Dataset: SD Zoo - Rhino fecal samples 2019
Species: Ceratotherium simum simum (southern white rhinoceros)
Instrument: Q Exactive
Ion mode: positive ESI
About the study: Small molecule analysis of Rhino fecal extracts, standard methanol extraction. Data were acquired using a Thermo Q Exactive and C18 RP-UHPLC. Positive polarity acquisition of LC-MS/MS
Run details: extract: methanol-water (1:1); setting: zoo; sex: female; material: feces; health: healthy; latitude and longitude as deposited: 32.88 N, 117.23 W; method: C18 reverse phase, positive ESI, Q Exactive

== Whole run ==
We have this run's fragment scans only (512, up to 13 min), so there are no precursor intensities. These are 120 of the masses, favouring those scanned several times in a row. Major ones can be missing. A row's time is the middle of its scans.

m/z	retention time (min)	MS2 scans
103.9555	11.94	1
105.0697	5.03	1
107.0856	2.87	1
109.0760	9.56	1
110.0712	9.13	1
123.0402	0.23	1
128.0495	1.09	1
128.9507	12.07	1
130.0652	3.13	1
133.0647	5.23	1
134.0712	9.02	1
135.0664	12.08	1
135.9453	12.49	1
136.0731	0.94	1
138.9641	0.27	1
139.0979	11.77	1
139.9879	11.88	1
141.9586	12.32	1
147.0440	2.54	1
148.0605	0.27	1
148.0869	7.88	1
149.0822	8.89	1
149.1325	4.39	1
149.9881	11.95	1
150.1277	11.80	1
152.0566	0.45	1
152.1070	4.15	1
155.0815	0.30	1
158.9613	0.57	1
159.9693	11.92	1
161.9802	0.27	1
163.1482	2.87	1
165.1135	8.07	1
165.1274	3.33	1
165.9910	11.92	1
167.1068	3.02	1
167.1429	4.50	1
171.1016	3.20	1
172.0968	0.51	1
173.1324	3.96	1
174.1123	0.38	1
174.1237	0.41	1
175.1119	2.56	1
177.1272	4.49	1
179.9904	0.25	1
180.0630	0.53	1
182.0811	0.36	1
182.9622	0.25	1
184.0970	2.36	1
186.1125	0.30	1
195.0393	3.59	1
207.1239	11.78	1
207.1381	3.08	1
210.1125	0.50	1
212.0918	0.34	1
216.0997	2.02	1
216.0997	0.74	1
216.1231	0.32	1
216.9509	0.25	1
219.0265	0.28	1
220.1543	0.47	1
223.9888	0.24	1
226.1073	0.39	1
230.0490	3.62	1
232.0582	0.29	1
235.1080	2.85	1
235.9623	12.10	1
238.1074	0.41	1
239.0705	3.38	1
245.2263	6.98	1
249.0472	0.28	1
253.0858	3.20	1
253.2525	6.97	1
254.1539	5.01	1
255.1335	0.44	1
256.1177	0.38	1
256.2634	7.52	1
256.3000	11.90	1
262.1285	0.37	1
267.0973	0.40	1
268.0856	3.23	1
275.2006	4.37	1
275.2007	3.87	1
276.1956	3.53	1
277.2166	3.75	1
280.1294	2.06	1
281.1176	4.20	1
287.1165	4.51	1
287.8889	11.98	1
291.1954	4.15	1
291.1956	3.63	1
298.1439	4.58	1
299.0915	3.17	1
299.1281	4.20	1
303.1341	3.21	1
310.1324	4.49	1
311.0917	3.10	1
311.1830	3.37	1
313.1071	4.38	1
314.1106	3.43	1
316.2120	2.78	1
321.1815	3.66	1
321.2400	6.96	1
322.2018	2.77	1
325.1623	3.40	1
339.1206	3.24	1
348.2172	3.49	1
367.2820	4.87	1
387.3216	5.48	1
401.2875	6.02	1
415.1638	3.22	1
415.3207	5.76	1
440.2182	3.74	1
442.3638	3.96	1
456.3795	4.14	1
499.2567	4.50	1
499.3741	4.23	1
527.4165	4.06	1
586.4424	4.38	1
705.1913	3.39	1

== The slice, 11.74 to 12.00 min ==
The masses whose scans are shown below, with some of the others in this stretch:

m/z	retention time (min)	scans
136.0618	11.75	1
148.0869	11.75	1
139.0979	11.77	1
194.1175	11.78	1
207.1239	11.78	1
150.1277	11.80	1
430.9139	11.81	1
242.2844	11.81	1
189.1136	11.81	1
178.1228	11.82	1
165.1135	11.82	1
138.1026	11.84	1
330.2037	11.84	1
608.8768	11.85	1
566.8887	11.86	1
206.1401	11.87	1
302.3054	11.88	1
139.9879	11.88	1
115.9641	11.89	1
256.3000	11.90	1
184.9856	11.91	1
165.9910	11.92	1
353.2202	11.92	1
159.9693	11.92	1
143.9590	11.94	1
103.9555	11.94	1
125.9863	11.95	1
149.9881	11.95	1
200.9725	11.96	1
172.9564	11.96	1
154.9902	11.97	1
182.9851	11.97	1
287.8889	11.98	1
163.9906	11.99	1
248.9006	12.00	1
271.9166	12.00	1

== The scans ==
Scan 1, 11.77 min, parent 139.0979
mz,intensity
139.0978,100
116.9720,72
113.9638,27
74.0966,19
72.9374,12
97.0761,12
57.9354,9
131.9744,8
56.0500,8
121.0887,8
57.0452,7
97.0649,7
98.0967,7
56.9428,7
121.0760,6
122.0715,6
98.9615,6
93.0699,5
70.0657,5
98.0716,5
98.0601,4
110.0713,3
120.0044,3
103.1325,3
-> Tentative composition C6H11N4+.

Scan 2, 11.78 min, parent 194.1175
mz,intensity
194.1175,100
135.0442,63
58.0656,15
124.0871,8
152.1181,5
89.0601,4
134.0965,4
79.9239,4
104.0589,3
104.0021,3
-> [M]+ of C11H16NO2; best candidate, uncertain: (4-carboxyphenyl)methyl-trimethylazanium, C[N+](C)(C)Cc1ccc(C(=O)O)cc1.
Structure candidates for C11H16NO2 [M]+, most likely first:
  (4-carboxyphenyl)methyl-trimethylazanium, C[N+](C)(C)Cc1ccc(C(=O)O)cc1, p=0.55
  (3-carboxyphenyl)methyl-trimethylazanium, C[N+](C)(C)Cc1cccc(C(=O)O)c1, p=0.06
  something else, p=0.39
Peaks:
  58.0656 C3H8N+
  134.0965 C9H12N+ loss of C2H4O2
  135.0442 C8H7O2+ loss of C3H9N
  194.1175 C11H16NO2+ (precursor)

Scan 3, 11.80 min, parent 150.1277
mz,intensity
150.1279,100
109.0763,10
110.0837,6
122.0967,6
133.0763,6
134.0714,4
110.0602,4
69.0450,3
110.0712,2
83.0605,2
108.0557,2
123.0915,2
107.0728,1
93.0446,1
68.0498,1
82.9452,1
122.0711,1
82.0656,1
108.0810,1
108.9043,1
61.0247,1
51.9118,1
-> Composition C10H16N+; not identified further.

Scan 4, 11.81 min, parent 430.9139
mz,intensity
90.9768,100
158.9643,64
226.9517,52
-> Reads as salt cluster ion.

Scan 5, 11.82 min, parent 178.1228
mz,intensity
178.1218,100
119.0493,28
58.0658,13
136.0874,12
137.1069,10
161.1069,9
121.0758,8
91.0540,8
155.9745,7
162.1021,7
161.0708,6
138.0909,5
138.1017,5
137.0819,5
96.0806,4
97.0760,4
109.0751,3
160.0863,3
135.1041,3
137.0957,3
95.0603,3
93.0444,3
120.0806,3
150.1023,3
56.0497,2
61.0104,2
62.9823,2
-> Likely formula C11H16NO ([M]+, ion C11H16NO+).
Structure candidates for C11H16NO [M]+, most likely first:
  trimethyl(phenacyl)azanium, C[N+](C)(C)CC(=O)c1ccccc1, p=0.20
  (2-formylphenyl)methyl-trimethylazanium, C[N+](C)(C)Cc1ccccc1C=O, p=0.06
  (3-formylphenyl)methyl-trimethylazanium, C[N+](C)(C)Cc1cccc(C=O)c1, p=0.04
  something else, p=0.70
Peaks:
  56.0497 C3H6N+
  58.0658 C3H8N+
  91.0540 C7H7+ loss of C4H9NO
  96.0806 C6H10N+ loss of C5H6O
  119.0493 C8H7O+ loss of C3H9N
  120.0806 C8H10N+ loss of C3H6O
  135.1041 C9H13N+•
  136.0874 C9H12O+•
  137.0957 C9H13O+ loss of C2H3N
  138.0909 C8H12NO+ loss of C3H4
  178.1218 C11H16NO+ (precursor)

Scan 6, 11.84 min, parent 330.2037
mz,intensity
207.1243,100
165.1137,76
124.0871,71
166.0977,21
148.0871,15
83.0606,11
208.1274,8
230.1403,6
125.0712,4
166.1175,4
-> Tentative composition C16H24N7O+. This ion alone may not settle the call.
Peaks:
  83.0606 C4H7N2+
  124.0871 C6H10N3+
  125.0712 C6H9N2O+
  148.0871 C8H10N3+
  165.1137 C8H13N4+
  166.0977 C8H12N3O+
  207.1243 C10H15N4O+
  230.1403 C12H16N5+

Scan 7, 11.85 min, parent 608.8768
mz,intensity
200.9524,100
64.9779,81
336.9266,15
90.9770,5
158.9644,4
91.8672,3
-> Reads as inorganic or metal-containing ion.

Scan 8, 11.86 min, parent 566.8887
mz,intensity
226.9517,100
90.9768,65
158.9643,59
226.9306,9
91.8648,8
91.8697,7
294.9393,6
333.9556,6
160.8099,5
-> Reads as salt cluster ion.

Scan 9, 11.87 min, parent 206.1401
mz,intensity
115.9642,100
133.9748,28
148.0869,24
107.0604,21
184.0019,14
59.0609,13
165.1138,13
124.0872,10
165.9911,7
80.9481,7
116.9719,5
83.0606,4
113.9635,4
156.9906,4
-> Composition C10H16N5+; not identified further. Much of the strong signal is not assigned to this ion.

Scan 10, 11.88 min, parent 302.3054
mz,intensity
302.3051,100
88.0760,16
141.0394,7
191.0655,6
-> Composition C18H40NO2+; not identified further.
Peaks:
  88.0760 C4H10NO+
  302.3051 C18H40NO2+ (precursor)

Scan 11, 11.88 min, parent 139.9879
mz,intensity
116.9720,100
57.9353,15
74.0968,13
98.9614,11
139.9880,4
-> Reads as inorganic or metal-containing ion. This scan alone may not settle the call.

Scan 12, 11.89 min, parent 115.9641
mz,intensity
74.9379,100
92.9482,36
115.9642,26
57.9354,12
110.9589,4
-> Reads as inorganic or metal-containing ion.

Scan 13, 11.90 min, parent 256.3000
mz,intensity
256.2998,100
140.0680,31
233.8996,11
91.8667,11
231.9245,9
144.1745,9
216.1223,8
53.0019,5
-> Tentative composition C17H38N+. This scan alone may not settle the call.

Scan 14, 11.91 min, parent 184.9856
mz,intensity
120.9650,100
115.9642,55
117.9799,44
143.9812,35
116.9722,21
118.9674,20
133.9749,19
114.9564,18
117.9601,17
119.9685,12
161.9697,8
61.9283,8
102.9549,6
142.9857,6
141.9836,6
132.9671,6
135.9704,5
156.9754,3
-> Reads as inorganic or metal-containing ion.

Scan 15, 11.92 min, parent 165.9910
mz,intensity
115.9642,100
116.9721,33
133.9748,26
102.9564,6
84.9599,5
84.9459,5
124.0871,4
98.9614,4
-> Reads as inorganic or metal-containing ion.

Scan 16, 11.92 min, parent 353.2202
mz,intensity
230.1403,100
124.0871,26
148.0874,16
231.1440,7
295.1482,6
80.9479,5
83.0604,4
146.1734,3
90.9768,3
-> Probably not a sample metabolite as such: magnesium adduct ion, MgC13H35N3O4S+. This scan alone may not settle the call.

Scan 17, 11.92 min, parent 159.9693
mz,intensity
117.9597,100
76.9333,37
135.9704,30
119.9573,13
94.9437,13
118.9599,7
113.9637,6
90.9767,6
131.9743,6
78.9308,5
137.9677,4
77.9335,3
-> Reads as inorganic or metal-containing ion.

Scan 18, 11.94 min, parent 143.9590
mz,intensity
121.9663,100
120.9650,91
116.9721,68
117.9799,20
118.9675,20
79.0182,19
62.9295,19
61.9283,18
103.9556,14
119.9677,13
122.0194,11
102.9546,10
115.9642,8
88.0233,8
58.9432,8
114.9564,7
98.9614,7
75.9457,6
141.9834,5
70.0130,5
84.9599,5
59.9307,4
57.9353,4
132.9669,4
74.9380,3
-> Reads as inorganic or metal-containing ion.

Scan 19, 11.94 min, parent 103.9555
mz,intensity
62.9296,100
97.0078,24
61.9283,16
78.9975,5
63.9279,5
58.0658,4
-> Reads as inorganic or metal-containing ion.

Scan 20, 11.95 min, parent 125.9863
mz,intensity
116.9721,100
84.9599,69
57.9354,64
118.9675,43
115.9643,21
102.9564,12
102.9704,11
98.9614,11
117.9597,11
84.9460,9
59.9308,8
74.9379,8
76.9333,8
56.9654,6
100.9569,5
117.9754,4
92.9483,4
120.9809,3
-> Reads as inorganic or metal-containing ion.

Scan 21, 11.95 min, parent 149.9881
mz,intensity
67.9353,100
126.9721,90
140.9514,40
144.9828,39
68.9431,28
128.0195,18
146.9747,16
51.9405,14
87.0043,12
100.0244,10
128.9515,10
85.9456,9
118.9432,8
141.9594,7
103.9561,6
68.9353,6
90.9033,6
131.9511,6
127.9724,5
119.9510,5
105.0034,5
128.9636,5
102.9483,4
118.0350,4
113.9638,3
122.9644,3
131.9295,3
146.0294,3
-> Reads as inorganic or metal-containing ion.

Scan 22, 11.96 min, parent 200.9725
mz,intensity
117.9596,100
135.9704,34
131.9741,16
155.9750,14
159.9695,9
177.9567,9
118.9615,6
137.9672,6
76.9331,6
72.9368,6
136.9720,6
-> Reads as inorganic or metal-containing ion.

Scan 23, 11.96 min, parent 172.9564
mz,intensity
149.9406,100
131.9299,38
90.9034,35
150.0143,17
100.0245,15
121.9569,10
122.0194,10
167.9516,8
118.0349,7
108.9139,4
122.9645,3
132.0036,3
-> Reads as inorganic or metal-containing ion.

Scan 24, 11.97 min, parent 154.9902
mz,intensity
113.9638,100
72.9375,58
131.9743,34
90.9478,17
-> Reads as inorganic or metal-containing ion.

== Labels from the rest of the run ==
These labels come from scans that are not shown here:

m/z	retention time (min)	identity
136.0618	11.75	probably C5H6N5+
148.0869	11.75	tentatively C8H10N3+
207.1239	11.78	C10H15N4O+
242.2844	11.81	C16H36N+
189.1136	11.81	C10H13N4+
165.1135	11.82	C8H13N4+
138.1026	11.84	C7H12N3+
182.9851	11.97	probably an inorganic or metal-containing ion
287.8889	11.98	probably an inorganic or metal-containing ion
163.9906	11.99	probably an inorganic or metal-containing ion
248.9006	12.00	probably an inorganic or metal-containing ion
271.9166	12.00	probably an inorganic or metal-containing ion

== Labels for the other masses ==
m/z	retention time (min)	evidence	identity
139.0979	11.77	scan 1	tentatively C6H11N4+
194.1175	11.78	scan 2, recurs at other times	tentatively (4-carboxyphenyl)methyl-trimethylazanium, C11H16NO2 [M]+, usually a lab contaminant (perhaps background, or a peak's tail)
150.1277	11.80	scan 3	probably C10H16N+
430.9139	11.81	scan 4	probably a salt cluster ion
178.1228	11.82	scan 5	probably C11H16NO [M]+
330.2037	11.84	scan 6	tentatively C16H24N7O+
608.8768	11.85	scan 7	probably an inorganic or metal-containing ion
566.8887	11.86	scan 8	probably a salt cluster ion
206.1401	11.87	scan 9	probably C10H16N5+ (the spectrum may be mixed)
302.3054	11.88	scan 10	C18H40NO2+
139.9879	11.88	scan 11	probably an inorganic or metal-containing ion
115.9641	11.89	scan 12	probably an inorganic or metal-containing ion
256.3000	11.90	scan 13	tentatively C17H38N+
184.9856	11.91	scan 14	probably an inorganic or metal-containing ion
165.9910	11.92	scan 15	probably an inorganic or metal-containing ion
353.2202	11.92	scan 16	probably a magnesium adduct ion
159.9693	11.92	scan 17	probably an inorganic or metal-containing ion
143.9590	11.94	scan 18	probably an inorganic or metal-containing ion
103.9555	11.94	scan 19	probably an inorganic or metal-containing ion
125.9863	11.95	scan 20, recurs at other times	probably an inorganic or metal-containing ion (perhaps background, or a peak's tail)
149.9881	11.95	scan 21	probably an inorganic or metal-containing ion
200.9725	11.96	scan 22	probably an inorganic or metal-containing ion
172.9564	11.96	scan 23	probably an inorganic or metal-containing ion
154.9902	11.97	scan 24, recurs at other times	probably an inorganic or metal-containing ion (perhaps background, or a peak's tail)